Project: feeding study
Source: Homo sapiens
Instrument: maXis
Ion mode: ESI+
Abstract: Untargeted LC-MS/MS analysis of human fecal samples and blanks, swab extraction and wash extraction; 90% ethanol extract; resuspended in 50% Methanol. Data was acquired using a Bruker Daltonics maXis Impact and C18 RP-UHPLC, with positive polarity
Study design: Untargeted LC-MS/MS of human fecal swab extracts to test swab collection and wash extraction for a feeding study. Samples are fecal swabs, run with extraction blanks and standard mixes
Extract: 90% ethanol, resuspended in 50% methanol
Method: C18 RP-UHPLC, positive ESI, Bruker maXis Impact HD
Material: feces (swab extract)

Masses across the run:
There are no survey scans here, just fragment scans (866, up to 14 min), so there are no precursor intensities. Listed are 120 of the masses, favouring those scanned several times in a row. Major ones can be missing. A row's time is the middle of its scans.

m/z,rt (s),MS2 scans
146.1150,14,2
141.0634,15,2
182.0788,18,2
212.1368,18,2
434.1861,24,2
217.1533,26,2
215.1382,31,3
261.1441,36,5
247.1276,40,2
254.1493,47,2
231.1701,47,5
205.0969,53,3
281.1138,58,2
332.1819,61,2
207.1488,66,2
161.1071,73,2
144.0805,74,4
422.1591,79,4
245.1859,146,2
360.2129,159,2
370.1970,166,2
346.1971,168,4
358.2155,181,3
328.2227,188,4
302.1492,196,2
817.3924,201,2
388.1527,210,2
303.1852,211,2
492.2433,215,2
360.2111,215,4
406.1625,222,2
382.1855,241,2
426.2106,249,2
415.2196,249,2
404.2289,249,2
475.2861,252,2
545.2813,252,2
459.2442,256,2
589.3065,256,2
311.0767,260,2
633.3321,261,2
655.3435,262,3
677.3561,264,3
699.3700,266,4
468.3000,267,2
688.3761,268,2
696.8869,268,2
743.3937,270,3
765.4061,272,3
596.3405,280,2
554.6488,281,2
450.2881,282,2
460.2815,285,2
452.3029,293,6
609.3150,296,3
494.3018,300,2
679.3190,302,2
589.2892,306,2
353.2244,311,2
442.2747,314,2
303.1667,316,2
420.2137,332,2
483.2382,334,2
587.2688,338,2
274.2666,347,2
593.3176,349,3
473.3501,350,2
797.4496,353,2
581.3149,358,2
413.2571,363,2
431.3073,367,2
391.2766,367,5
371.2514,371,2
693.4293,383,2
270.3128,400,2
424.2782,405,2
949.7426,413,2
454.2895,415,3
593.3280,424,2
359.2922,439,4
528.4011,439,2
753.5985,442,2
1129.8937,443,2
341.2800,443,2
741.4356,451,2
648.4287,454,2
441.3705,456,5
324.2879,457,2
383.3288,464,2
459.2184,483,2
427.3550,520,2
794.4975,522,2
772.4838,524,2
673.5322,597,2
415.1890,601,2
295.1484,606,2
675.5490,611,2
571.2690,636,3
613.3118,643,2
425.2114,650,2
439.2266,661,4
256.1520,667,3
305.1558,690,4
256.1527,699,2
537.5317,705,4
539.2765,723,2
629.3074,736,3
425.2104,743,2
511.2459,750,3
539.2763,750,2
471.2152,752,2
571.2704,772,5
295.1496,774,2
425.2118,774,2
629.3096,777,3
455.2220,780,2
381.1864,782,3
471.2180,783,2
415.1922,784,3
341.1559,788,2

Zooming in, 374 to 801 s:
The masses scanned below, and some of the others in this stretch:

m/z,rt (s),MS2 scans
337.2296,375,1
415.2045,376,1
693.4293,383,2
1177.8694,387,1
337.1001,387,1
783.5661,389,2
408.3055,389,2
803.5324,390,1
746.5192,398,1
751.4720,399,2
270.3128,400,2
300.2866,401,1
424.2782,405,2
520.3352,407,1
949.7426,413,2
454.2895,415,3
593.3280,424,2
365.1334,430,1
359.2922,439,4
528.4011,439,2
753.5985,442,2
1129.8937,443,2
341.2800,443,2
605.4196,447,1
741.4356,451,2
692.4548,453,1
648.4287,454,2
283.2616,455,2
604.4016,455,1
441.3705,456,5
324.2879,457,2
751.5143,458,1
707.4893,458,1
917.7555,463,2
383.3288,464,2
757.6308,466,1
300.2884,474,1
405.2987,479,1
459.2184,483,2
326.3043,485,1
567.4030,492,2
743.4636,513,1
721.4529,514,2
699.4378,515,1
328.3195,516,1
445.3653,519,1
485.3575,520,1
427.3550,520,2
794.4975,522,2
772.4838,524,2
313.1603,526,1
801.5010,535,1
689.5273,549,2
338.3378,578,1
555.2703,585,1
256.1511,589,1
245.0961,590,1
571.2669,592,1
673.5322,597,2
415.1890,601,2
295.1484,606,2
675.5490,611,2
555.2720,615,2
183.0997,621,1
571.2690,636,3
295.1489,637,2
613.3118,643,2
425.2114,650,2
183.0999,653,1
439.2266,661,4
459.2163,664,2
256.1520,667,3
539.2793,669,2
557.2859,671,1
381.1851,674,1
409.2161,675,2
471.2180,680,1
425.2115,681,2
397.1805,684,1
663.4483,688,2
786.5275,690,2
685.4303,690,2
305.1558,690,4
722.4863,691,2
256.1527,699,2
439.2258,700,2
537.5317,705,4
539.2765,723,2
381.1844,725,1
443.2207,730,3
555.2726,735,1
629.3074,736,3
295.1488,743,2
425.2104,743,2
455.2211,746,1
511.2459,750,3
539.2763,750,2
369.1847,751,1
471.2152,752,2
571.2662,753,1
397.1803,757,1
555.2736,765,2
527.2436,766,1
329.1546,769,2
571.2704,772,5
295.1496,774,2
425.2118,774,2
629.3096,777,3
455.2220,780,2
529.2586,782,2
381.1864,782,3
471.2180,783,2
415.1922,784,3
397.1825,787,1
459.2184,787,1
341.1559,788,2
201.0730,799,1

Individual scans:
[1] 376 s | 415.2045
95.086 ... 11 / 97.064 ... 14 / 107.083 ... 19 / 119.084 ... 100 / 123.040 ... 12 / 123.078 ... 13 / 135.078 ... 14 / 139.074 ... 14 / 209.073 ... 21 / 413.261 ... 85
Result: Best ion formula, uncertain: C22H32NaO6+. A better scan would help confirm this. Estimated probability 0.76.
Peak formulas, by exact mass:
  95.086 C7H11+
  135.078 C7H12NaO+

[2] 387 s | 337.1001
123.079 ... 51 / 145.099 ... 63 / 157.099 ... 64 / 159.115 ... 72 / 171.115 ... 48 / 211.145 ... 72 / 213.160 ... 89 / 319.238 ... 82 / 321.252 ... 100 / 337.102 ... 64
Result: Best ion formula, uncertain: C18H18NaO5+. A better scan would help confirm this.

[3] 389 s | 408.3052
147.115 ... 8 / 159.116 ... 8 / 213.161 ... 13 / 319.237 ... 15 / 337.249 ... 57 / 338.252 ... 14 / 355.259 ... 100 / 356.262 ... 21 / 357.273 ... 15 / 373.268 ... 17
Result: Tentatively 7alpha-hydroxy-3-oxo-5beta-cholan-24-oate, CC(CCC(=O)O)C1CCC2C3C(O)CC4CC(=O)CCC4(C)C3CCC12C or a related isomer (C24H38O4, [M+NH4]+). Estimated probability 0.66.
Peak formulas, by exact mass:
  147.115 C11H15+
  159.116 C12H15+
  337.249 C24H33O+
  355.259 C24H35O2+

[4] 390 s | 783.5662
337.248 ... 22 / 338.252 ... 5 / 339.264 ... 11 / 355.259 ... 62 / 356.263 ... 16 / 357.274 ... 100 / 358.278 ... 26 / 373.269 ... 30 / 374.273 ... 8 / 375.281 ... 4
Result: Best ion formula, uncertain: C48H79O8+. A better scan would help confirm this. Estimated probability 0.72.
Possible structures for C48H78O8 [M+H]+ (probability):
  CC(CCC(=O)O)C1CCC2C3C(O)CC4CC(OC(=O)CCC(C)C5CCC6C7C(O)CC8CC(O)CCC8(C)C7CC(O)C56C)CCC4(C)C3CCC12C, p=27%
  CC(CCC(=O)OC1CCC2(C)C(C1)CC(O)C1C2CC(O)C2(C)C(C(C)CCC(=O)O)CCC12)C1CCC2C3CCC4CC(O)CCC4(C)C3CC(O)C12C, p=7%
  CC(CCC(=O)OC1CCC2(C)C(C1)CC(O)C1C2CC(O)C2(C)C(C(C)CCC(=O)O)CCC12)C1CCC2C3C(O)CC4CC(O)CCC4(C)C3CCC12C, p=4%
  other, p=62%
Peak formulas, by exact mass:
  337.248 C24H33O+
  339.264 C24H35O+
  355.259 C24H35O2+
  357.274 C24H37O2+
  373.269 C24H37O3+

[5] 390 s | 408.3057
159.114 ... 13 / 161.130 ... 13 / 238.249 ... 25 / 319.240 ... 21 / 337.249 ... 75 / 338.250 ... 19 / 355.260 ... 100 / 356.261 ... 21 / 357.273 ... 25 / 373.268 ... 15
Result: Tentatively 7alpha-hydroxy-3-oxo-5beta-cholan-24-oate, CC(CCC(=O)O)C1CCC2C3C(O)CC4CC(=O)CCC4(C)C3CCC12C or a related isomer (C24H38O4, [M+NH4]+). Estimated probability 0.67.
Possible structures for C24H38O4 [M+NH4]+ (probability):
  7alpha-hydroxy-3-oxo-5beta-cholan-24-oate, CC(CCC(=O)O)C1CCC2C3C(O)CC4CC(=O)CCC4(C)C3CCC12C, p=40%
  12alpha-hydroxy-3-oxo-5beta-cholan-24-oate, CC(CCC(=O)O)C1CCC2C3CCC4CC(=O)CCC4(C)C3CC(O)C12C, p=24%
  3beta-Hydroxy-11-oxo-5beta-cholan-24-oic Acid, CC(CCC(=O)O)C1CCC2C3CCC4CC(O)CCC4(C)C3C(=O)CC12C, p=6%
  CC(CCC(=O)O)C1CCC2C3CC(=O)C4CC(O)CCC4(C)C3CCC12C, p=5%
  other, p=25%
Peak formulas, by exact mass:
  319.240 C24H31+
  337.249 C24H33O+
  355.260 C24H35O2+

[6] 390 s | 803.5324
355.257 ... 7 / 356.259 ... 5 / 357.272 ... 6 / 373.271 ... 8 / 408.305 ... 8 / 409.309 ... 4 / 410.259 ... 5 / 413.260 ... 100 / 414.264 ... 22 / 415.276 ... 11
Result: Comes out with scan 3, and the two masses fit one molecule, C24H38O4, as [M+NH4]+ there and [2M+Na]+ here. So this ion is probably C48H76NaO8+.
Peak formulas, by exact mass:
  355.257 C22H36NaO2+
  357.272 C22H38NaO2+
  413.260 C24H38NaO4+
  415.276 C24H40NaO4+

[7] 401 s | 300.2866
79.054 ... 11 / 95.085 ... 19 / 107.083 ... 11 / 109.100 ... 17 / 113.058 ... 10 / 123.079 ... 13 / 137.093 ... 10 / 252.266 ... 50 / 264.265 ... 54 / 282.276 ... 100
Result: Best ion formula, uncertain: C18H38NO2+. A better scan would help confirm this. Estimated probability 0.70.
Peak formulas, by exact mass:
  79.054 C6H7+
  95.085 C7H11+
  109.100 C8H13+
  113.058 C6H9O2+
  252.266 C17H34N+
  264.265 C18H34N+
  282.276 C18H36NO+

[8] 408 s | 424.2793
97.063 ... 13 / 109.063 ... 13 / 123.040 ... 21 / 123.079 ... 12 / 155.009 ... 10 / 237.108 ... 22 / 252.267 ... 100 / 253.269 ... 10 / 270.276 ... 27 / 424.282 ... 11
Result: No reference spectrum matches. Tentative formulas, best first: C22H38N3O5+, score 0.47.

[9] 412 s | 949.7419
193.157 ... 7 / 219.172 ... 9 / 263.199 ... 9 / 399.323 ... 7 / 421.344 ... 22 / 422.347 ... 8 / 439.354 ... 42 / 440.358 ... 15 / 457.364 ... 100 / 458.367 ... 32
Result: Best ion formula, uncertain: C60H101O8+. Estimated probability 0.75.
Peak formulas, by exact mass:
  193.157 C13H21O+
  219.172 C15H23O+
  263.199 C17H27O2+
  399.323 C27H43O2+
  421.344 C30H45O+
  439.354 C30H47O2+
  457.364 C30H49O3+

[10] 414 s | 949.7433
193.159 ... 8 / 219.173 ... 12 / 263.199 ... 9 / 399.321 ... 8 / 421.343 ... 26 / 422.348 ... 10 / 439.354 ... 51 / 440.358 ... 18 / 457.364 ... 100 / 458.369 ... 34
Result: Best ion formula, uncertain: C60H101O8+. Estimated probability 0.75.
Peak formulas, by exact mass:
  193.159 C13H21O+
  219.173 C15H23O+
  263.199 C17H27O2+
  399.321 C27H43O2+
  421.343 C30H45O+
  439.354 C30H47O2+
  457.364 C30H49O3+

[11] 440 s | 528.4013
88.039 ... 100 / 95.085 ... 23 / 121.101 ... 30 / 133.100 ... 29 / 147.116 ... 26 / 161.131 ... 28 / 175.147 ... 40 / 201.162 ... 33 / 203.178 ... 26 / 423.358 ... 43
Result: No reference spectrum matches. No confident formula. By mass alone: 88.039 C3H6NO2+.

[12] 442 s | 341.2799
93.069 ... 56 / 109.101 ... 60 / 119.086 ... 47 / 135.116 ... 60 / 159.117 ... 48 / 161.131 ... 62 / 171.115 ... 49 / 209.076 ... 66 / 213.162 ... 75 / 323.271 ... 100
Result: Ion formula C24H37O+; adduct and structure open. Estimated probability 0.99.
Peak formulas, by exact mass:
  93.069 C7H9+
  109.101 C8H13+
  119.086 C9H11+
  135.116 C10H15+
  159.117 C12H15+
  161.131 C12H17+
  171.115 C13H15+
  213.162 C16H21+
  323.271 C24H35+

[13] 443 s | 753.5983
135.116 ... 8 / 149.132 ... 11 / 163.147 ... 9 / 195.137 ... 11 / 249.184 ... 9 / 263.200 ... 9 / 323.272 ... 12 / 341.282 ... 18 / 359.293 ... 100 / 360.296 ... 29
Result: Ion formula C48H81O6+; adduct and structure open. Estimated probability 1.00.
Peak formulas, by exact mass:
  135.116 C10H15+
  149.132 C11H17+
  163.147 C12H19+
  195.137 C12H19O2+
  249.184 C16H25O2+
  263.200 C17H27O2+
  323.272 C24H35+
  341.282 C24H37O+
  359.293 C24H39O2+

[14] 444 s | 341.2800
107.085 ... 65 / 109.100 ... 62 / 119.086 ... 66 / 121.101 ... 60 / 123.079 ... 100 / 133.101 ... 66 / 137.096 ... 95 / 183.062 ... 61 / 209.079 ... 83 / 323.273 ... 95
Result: Ion formula C24H37O+; adduct and structure open. A better scan would help confirm this. Estimated probability 0.97.
Peak formulas, by exact mass:
  107.085 C8H11+
  109.100 C8H13+
  119.086 C9H11+
  121.101 C9H13+
  133.101 C10H13+
  137.096 C9H13O+
  323.273 C24H35+

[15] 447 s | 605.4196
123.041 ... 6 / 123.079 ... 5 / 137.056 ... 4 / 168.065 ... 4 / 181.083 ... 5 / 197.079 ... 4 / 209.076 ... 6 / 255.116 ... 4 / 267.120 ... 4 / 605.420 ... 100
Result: [M+Na]+ of C30H62O10; probably Polidocanol, CCCCCCCCCCCCOCCOCCOCCOCCOCCOCCOCCOCCOCCO or a near isomer. Another ion of the same compound would help confirm this. Estimated probability 0.76.

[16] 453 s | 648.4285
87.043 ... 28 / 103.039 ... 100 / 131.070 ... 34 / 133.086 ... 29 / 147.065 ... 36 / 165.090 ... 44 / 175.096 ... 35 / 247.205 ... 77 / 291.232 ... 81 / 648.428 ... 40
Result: C33H62NO11+; most likely C33H58O11 as [M+NH4]+. No structure assigned. Estimated probability 0.95.
Possible structures for C33H58O11 [M+NH4]+ (probability):
  CCCCCCCCCc1ccc(OCCOCCOCCOCCOCCOCCOCCOCCOCC(=O)O)cc1 (in silico), p=17%
  CCC(C)CCC(CC)c1ccc(OCCOCCOCCOCCOCCOCCOCCOCCOCC(=O)O)cc1, p=7%
  other, p=76%
Peak formulas, by exact mass:
  87.043 C4H7O2+
  103.039 C4H7O3+
  131.070 C6H11O3+
  133.086 C6H13O3+
  147.065 C6H11O4+
  165.090 C10H13O2+
  175.096 C8H15O4+
  247.205 C17H27O+
  291.232 C19H31O2+
  648.428 precursor

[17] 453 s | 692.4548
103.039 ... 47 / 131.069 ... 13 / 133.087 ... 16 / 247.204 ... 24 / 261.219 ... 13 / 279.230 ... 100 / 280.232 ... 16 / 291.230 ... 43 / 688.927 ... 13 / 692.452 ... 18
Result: C35H66NO12+; most likely C35H62O12 as [M+NH4]+. No structure assigned. A better scan would help confirm this. Estimated probability 0.85.
Possible structures for C35H62O12 [M+NH4]+ (probability):
  CCCCCCCCCc1ccc(OCCOCCOCCOCCOCCOCCOCCOCCOCCOCC(=O)O)cc1, p=39%
  CCC(C)CCC(CC)c1ccc(OCCOCCOCCOCCOCCOCCOCCOCCOCCOCC(=O)O)cc1, p=5%
  other, p=56%
Peak formulas, by exact mass:
  103.039 C4H7O3+
  131.069 C6H11O3+
  133.087 C6H13O3+
  247.204 C17H27O+
  261.219 C18H29O+
  279.230 C18H31O2+
  291.230 C19H31O2+
  692.452 precursor

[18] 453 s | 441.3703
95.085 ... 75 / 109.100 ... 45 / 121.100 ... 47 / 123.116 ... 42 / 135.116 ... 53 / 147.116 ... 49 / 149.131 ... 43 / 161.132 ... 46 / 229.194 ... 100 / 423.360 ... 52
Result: Ion formula C30H49O2+; adduct and structure open. Estimated probability 1.00.
Peak formulas, by exact mass:
  95.085 C7H11+
  109.100 C8H13+
  121.100 C9H13+
  123.116 C9H15+
  135.116 C10H15+
  147.116 C11H15+
  149.131 C11H17+
  161.132 C12H17+
  229.194 C17H25+
  423.360 C30H47O+

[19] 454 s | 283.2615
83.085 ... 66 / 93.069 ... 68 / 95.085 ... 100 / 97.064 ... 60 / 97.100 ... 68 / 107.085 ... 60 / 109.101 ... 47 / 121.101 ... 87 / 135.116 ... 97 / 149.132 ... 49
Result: Ion formula C18H35O2+; adduct and structure open. Estimated probability 1.00. Class: Fatty Acyls.
Peak formulas, by exact mass:
  83.085 C6H11+
  93.069 C7H9+
  95.085 C7H11+
  97.064 C6H9O+
  97.100 C7H13+
  107.085 C8H11+
  109.101 C8H13+
  121.101 C9H13+
  135.116 C10H15+
  149.132 C11H17+

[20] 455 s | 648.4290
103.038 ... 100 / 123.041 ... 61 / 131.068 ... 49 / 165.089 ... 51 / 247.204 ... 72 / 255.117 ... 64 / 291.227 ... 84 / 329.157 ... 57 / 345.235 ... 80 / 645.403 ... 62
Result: Ion formula C33H62NO11+; adduct and structure open. A better scan would help confirm this. Estimated probability 0.97.
Peak formulas, by exact mass:
  103.038 C4H7O3+
  131.068 C6H11O3+
  165.089 C10H13O2+
  247.204 C17H27O+
  255.117 C20H15+

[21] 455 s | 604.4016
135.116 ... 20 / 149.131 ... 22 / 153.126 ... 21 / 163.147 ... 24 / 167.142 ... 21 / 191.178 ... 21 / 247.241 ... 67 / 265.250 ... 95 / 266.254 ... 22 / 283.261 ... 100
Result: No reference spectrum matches. No confident formula.

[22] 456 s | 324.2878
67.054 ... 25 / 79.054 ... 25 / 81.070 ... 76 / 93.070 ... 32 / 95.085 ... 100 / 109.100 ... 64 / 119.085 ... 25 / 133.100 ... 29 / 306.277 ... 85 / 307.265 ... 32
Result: Ion formula C20H38NO2+; adduct and structure open. Estimated probability 1.00.
Peak formulas, by exact mass:
  67.054 C5H7+
  79.054 C6H7+
  81.070 C6H9+
  93.070 C7H9+
  95.085 C7H11+
  109.100 C8H13+
  119.085 C9H11+
  133.100 C10H13+
  306.277 C20H36NO+
  307.265 C20H35O2+

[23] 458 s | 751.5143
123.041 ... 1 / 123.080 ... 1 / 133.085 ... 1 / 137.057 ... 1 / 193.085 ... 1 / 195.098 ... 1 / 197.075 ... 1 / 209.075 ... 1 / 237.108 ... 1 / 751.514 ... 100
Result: Best ion formula, uncertain: C37H76NaO13+. Another ion of the same compound would help confirm this. Estimated probability 0.66.
Peak formulas, by exact mass:
  133.085 C6H13O3+
  751.514 precursor

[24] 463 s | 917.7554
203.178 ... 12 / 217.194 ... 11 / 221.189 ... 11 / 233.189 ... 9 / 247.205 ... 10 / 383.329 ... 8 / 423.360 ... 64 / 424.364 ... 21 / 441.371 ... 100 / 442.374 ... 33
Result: Ion formula C60H101O6+; adduct and structure open. Estimated probability 0.97.
Peak formulas, by exact mass:
  203.178 C15H23+
  217.194 C16H25+
  221.189 C15H25O+
  233.189 C16H25O+
  247.205 C17H27O+
  383.329 C27H43O+
  423.360 C30H47O+
  441.371 C30H49O2+

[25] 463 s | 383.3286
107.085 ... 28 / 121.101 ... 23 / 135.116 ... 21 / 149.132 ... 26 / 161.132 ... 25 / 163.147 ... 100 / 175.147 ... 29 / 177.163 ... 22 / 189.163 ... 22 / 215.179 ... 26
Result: Ion formula C27H43O+; adduct and structure open. Estimated probability 1.00.
Peak formulas, by exact mass:
  107.085 C8H11+
  121.101 C9H13+
  135.116 C10H15+
  149.132 C11H17+
  161.132 C12H17+
  163.147 C12H19+
  175.147 C13H19+
  177.163 C13H21+
  189.163 C14H21+
  215.179 C16H23+

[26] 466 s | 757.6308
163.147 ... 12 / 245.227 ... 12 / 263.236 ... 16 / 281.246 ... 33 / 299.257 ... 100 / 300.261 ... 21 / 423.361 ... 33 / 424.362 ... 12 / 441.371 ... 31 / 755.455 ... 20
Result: Ion formula C48H85O6+; adduct and structure open. Estimated probability 0.92.
Peak formulas, by exact mass:
  163.147 C12H19+
  245.227 C18H29+
  263.236 C18H31O+
  281.246 C18H33O2+
  299.257 C18H35O3+
  423.361 C30H47O+
  441.371 C30H49O2+

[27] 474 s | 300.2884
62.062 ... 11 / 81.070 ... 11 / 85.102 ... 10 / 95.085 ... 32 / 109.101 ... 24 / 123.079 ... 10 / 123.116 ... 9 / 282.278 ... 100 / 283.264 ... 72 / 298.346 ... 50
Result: [M+H]+ of C18H37NO2; probably Palmitoylethanolamide, CCCCCCCCCCCCCCCC(=O)NCCO or a near isomer. Estimated probability 0.83.
Possible structures for C18H37NO2 [M+H]+ (probability):
  Palmitoylethanolamide, CCCCCCCCCCCCCCCC(=O)NCCO, p=40%
  N-(3-hydroxypropyl)pentadecanamide, CCCCCCCCCCCCCCC(=O)NCCCO, p=15%
  N-(2-hydroxypropyl)pentadecanamide, CCCCCCCCCCCCCCC(=O)NCC(C)O, p=8%
  other, p=37%
Peak formulas, by exact mass:
  81.070 C6H9+
  85.102 C6H13+
  95.085 C7H11+
  109.101 C8H13+
  123.116 C9H15+
  282.278 C18H36NO+
  283.264 C18H35O2+

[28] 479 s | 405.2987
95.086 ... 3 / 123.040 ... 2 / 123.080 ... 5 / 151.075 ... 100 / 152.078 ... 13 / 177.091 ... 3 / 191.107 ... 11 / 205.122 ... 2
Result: Tentatively 11'-Carboxy-gamma-chromanol, Cc1c(O)cc2c(c1C)OC(C)(CCCC(C)CCCC(C)CCC(=O)O)CC2 or a related isomer (C25H40O4, [M+H]+). Estimated probability 0.52.
Possible structures for C25H40O4 [M+H]+ (probability):
  11'-Carboxy-gamma-chromanol, Cc1c(O)cc2c(c1C)OC(C)(CCCC(C)CCCC(C)CCC(=O)O)CC2, p=49%
  other, p=51%
Peak formulas, by exact mass:
  151.075 C9H11O2+
  191.107 C12H15O2+

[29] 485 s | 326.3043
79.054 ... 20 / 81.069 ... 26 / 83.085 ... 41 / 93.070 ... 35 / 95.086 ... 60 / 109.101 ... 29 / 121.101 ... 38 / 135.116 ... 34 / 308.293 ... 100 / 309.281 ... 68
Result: Lipid NAE 18:1 (C20H39NO2, [M+H]+); chains and positions are not fixed. Estimated probability 0.95.
Peak formulas, by exact mass:
  79.054 C6H7+
  81.069 C6H9+
  83.085 C6H11+
  93.070 C7H9+
  95.086 C7H11+
  109.101 C8H13+
  121.101 C9H13+
  135.116 C10H15+
  308.293 C20H38NO+
  309.281 C20H37O2+

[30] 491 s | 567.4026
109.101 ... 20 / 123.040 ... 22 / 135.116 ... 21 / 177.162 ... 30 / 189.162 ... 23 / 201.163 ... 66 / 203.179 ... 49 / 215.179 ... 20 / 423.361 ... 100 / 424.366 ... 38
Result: Ion formula C36H55O5+; adduct and structure open. Estimated probability 1.00.
Peak formulas, by exact mass:
  109.101 C8H13+
  135.116 C10H15+
  177.162 C13H21+
  189.162 C14H21+
  201.163 C15H21+
  203.179 C15H23+
  215.179 C16H23+
  423.361 C30H47O+

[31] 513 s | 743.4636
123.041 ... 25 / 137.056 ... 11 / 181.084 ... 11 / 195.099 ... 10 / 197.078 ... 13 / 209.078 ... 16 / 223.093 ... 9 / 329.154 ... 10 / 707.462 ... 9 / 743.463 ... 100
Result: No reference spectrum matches. Tentative formulas, best first: C41H68NaO10+, score 0.09.

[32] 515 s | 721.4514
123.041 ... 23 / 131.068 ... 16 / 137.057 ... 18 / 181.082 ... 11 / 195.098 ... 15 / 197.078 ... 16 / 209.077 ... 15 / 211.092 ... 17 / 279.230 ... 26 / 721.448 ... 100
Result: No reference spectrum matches. No confident formula.

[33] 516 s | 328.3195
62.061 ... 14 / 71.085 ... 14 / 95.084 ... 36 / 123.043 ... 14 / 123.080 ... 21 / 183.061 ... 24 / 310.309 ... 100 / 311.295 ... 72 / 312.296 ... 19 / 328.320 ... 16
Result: Tentatively NAE 18:0, CCCCCCCCCCCCCCCCCC(=O)NCCO or a related isomer (C20H41NO2, [M+H]+). Estimated probability 0.58.
Peak formulas, by exact mass:
  62.061 C2H8NO+
  71.085 C5H11+
  95.084 C7H11+
  310.309 C20H40NO+
  311.295 C20H39O2+
  328.320 precursor

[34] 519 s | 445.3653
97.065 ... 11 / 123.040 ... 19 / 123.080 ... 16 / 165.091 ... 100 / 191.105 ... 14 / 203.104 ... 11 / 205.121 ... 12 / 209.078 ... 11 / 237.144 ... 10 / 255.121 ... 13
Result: Ion formula C29H49O3+; adduct and structure open. Estimated probability 0.90.
Peak formulas, by exact mass:
  97.065 C6H9O+
  165.091 C10H13O2+
  191.105 C12H15O2+
  203.104 C13H15O2+
  205.121 C13H17O2+

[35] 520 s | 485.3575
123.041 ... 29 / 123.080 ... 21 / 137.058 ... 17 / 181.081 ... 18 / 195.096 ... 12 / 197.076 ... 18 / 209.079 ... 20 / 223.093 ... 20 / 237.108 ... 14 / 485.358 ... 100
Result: Best ion formula, uncertain: C31H49O4+. A better scan would help confirm this.

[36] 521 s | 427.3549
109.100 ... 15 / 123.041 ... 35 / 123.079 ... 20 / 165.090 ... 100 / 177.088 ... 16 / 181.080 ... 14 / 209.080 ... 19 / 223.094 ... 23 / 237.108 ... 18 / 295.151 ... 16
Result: Best ion formula, uncertain: C29H47O2+. Some main peaks are unassigned, so the spectrum may be mixed.

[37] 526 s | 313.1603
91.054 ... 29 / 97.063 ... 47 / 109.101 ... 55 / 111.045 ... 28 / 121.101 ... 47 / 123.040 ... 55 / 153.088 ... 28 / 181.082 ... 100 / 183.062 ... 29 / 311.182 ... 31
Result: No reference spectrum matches. Tentative formulas, best first: C14H26NaO6+, score 0.09. By mass alone: 121.101 C9H13+.

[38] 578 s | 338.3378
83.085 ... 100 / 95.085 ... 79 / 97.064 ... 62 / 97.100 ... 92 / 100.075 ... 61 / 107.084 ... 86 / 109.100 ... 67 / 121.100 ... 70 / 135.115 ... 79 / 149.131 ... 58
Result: C22H44NO+; most likely C22H43NO as [M+H]+. No structure assigned. A better scan would help confirm this. Estimated probability 0.88.
Peak formulas, by exact mass:
  83.085 C6H11+
  95.085 C7H11+
  97.064 C6H9O+
  97.100 C7H13+
  100.075 C5H10NO+
  107.084 C8H11+
  109.100 C8H13+
  121.100 C9H13+
  135.115 C10H15+
  149.131 C11H17+

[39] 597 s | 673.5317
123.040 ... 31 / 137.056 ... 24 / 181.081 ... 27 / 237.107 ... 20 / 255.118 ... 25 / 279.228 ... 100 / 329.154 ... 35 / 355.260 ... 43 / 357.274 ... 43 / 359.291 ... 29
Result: Best ion formula, uncertain: C42H73O6+. A better scan would help confirm this.

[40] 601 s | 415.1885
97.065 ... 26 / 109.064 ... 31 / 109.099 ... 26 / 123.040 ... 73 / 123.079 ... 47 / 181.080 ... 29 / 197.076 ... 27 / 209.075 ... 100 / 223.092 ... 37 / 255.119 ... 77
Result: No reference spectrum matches. Tentative formulas, best first: C19H31N2O6S+, score 0.08.

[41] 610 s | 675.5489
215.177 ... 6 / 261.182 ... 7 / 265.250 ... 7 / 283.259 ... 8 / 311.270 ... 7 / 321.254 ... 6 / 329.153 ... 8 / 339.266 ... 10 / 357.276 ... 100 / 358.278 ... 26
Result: C42H75O6+; most likely C42H74O6 as [M+H]+. No structure assigned. Estimated probability 0.83. Class: Steroids and steroid derivatives. A better scan would help confirm this.
Possible structures for C42H74O6 [M+H]+ (probability):
  CCCCCCC(O)CCCCCCCCCCC(=O)OC1CCC2(C)C(CCC3C2CC(O)C2(C)C(C(C)CCC(=O)O)CCC32)C1 (in silico), p=7%
  CCCCCCC(O)CCCCCCCCCCC(=O)OC1CCC2(C)C(C1)CC(O)C1C2CCC2(C)C(C(C)CCC(=O)O)CCC12 (in silico), p=5%
  other, p=88%
Peak formulas, by exact mass:
  215.177 C16H23+
  261.182 C17H25O2+
  265.250 C18H33O+
  283.259 C18H35O2+
  311.270 C23H35+
  321.254 C24H33+
  339.266 C24H35O+
  357.276 C24H37O2+

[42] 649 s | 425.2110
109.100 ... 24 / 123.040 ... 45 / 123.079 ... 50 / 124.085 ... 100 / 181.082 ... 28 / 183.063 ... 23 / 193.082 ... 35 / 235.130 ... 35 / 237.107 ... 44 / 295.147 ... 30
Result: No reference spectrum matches. No confident formula.

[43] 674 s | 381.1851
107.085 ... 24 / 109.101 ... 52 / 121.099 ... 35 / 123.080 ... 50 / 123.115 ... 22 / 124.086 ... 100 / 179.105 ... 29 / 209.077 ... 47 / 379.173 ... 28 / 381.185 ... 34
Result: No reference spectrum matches. Tentative formulas, best first: C18H30NaO7+, score 0.11.

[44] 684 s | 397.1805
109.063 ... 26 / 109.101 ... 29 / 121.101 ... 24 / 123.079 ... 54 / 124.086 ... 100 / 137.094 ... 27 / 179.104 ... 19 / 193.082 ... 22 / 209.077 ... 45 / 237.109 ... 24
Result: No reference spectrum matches. No confident formula. By mass alone: 109.101 C8H13+.

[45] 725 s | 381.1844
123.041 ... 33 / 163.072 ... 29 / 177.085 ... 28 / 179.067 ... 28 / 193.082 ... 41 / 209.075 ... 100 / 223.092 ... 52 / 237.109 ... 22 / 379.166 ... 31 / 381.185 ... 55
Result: C18H30NaO7+; most likely C18H30O7 as [M+Na]+. No structure assigned. A better scan would help confirm this. Estimated probability 0.83.
Peak formulas, by exact mass:
  163.072 C8H12NaO2+
  179.067 C8H12NaO3+
  193.082 C9H14NaO3+
  209.075 C9H14NaO4+
  223.092 C10H16NaO4+
  381.185 precursor

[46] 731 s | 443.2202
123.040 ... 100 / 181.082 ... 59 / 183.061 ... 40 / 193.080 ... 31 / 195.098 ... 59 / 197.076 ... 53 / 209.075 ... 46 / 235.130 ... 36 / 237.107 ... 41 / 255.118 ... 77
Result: Best ion formula, uncertain: C20H36NaO9+. A better scan would help confirm this. Estimated probability 0.67.
Peak formulas, by exact mass:
  181.082 C8H14NaO3+
  183.061 C7H12NaO4+
  195.098 C9H16NaO3+
  197.076 C8H14NaO4+
  237.107 C11H18NaO4+
  255.118 C11H20NaO5+

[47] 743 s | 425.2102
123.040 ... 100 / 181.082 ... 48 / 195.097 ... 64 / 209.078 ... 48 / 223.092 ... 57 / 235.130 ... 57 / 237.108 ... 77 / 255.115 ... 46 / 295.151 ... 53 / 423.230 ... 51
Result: C20H34NaO8+; most likely C20H34O8 as [M+Na]+. No structure assigned. A better scan would help confirm this. Estimated probability 0.83.
Peak formulas, by exact mass:
  181.082 C8H14NaO3+
  195.097 C9H16NaO3+
  223.092 C10H16NaO4+
  237.108 C11H18NaO4+

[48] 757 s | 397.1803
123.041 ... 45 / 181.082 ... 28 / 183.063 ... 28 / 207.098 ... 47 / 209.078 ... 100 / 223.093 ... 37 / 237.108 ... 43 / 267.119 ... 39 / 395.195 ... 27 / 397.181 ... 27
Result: C18H30NaO8+; most likely C18H30O8 as [M+Na]+. No structure assigned. A better scan would help confirm this. Estimated probability 0.84.
Peak formulas, by exact mass:
  181.082 C8H14NaO3+
  207.098 C10H16NaO3+
  223.093 C10H16NaO4+
  237.108 C11H18NaO4+
  397.181 precursor

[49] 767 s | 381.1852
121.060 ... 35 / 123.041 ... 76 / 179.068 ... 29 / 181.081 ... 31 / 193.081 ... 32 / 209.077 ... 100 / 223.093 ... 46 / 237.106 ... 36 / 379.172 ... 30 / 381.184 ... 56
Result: C18H30NaO7+; most likely C18H30O7 as [M+Na]+. No structure assigned. A better scan would help confirm this. Estimated probability 0.89.
Peak formulas, by exact mass:
  181.081 C8H14NaO3+
  193.081 C9H14NaO3+
  209.077 C9H14NaO4+
  223.093 C10H16NaO4+
  237.106 C11H18NaO4+
  381.184 precursor

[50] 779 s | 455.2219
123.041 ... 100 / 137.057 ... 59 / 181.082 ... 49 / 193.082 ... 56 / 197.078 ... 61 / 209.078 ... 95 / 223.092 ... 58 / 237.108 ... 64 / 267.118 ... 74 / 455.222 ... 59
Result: C21H36NaO9+; most likely C21H36O9 as [M+Na]+. No structure assigned. Estimated probability 0.89.
Peak formulas, by exact mass:
  137.057 C6H10NaO2+
  181.082 C8H14NaO3+
  193.082 C9H14NaO3+
  223.092 C10H16NaO4+
  237.108 C11H18NaO4+
  267.118 C12H20NaO5+
  455.222 precursor

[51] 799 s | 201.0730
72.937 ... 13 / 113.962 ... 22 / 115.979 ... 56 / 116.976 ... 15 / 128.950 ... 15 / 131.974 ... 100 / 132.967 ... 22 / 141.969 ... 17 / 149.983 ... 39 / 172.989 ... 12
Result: Reads as inorganic or metal-containing ion. Estimated probability 0.80.

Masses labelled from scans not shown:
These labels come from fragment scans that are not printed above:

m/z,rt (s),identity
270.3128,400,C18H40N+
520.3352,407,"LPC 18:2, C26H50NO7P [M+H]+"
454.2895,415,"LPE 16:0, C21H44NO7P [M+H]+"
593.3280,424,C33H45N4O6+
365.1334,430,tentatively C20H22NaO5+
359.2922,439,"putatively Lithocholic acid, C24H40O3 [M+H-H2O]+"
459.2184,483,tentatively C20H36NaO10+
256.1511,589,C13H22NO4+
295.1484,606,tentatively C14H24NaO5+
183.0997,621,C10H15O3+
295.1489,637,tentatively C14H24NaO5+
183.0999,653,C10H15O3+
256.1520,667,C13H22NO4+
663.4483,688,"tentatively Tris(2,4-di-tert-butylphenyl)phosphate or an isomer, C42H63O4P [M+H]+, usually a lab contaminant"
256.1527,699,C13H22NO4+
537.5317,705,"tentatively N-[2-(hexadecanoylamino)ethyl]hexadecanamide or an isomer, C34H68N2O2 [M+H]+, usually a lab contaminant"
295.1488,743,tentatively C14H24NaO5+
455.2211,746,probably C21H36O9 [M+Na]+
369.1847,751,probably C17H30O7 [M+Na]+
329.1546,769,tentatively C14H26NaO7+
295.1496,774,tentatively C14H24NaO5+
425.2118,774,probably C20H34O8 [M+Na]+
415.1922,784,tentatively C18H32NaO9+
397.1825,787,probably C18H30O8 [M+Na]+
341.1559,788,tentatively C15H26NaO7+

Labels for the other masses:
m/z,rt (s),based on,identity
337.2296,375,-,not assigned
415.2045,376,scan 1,tentatively C22H32NaO6+
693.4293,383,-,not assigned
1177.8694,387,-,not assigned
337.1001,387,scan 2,tentatively C18H18NaO5+
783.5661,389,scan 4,tentatively C48H79O8+
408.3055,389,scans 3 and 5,"tentatively 7alpha-hydroxy-3-oxo-5beta-cholan-24-oate or an isomer, C24H38O4 [M+NH4]+"
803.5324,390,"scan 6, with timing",probably [2M+Na]+ of the molecule that gives 408.3055 (tentatively 7alpha-hydroxy-3-oxo-5beta-cholan-24-oate or an isomer)
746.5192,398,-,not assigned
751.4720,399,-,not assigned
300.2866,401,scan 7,tentatively C18H38NO2+
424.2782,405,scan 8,not assigned
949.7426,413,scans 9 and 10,tentatively C60H101O8+
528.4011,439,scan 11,not assigned
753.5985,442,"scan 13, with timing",probably [2M+H]+ of the molecule that gives 359.2922 (putatively Lithocholic acid)
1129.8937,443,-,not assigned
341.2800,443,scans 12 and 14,C24H37O+
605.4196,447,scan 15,"likely Polidocanol or an isomer, C30H62O10 [M+Na]+, usually a lab contaminant"
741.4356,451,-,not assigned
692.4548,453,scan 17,probably C35H62O12 [M+NH4]+
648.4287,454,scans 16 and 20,probably C33H58O11 [M+NH4]+
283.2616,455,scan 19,C18H35O2+
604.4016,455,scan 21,not assigned
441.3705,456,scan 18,C30H49O2+
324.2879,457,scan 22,C20H38NO2+
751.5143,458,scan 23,tentatively C37H76NaO13+
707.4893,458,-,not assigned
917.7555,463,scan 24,C60H101O6+
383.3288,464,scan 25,C27H43O+
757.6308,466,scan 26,C48H85O6+
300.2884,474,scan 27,"likely Palmitoylethanolamide or an isomer, C18H37NO2 [M+H]+"
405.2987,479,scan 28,"tentatively 11'-Carboxy-gamma-chromanol or an isomer, C25H40O4 [M+H]+"
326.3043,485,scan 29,"NAE 18:1, C20H39NO2 [M+H]+"
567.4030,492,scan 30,C36H55O5+
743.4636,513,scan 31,not assigned
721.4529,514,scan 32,not assigned
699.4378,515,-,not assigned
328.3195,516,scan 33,"tentatively NAE 18:0 or an isomer, C20H41NO2 [M+H]+"
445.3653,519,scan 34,C29H49O3+
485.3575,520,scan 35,tentatively C31H49O4+
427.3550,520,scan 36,tentatively C29H47O2+ (the spectrum may be mixed)
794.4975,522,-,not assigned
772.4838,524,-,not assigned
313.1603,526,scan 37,not assigned
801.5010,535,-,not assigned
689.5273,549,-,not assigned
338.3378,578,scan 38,probably C22H43NO [M+H]+
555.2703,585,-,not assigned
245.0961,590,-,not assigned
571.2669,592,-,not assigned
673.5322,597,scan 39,tentatively C42H73O6+
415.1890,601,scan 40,not assigned
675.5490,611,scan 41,probably C42H74O6 [M+H]+
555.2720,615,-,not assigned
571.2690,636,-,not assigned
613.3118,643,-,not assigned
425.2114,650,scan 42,not assigned
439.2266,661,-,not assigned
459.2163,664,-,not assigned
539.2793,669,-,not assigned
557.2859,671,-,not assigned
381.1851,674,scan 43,not assigned
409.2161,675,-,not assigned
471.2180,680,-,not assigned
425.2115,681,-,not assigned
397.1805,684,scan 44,not assigned
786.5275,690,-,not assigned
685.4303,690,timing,"probably [M+Na]+ of the molecule that gives 663.4483 (tentatively Tris(2,4-di-tert-butylphenyl)phosphate or an isomer), usually a lab contaminant"
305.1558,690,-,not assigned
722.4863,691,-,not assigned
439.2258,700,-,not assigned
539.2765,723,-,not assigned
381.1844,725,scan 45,probably C18H30O7 [M+Na]+
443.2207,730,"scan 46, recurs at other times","tentatively C20H36NaO9+ (perhaps background, or a peak's tail)"
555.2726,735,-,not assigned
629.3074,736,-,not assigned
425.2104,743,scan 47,probably C20H34O8 [M+Na]+
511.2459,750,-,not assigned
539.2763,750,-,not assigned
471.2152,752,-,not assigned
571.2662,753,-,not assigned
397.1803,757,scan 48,probably C18H30O8 [M+Na]+
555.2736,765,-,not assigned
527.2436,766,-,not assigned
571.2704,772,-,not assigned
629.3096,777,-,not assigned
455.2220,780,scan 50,probably C21H36O9 [M+Na]+
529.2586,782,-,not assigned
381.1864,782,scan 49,probably C18H30O7 [M+Na]+
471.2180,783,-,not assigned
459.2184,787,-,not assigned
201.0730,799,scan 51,probably an inorganic or metal-containing ion

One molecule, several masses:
- At 389 s, 2 masses probably come from one molecule, tentatively 7alpha-hydroxy-3-oxo-5beta-cholan-24-oate or an isomer (C24H38O4): 408.3055 [M+NH4]+ and 803.5324 [2M+Na]+.
- At 439 s, 2 masses probably come from one molecule, putatively Lithocholic acid (C24H40O3): 359.2922 [M+H-H2O]+ and 753.5985 [2M+H]+.
- At 688 s, 2 masses probably come from one molecule, tentatively Tris(2,4-di-tert-butylphenyl)phosphate or an isomer (C42H63O4P), usually a lab contaminant: 663.4483 [M+H]+ and 685.4303 [M+Na]+.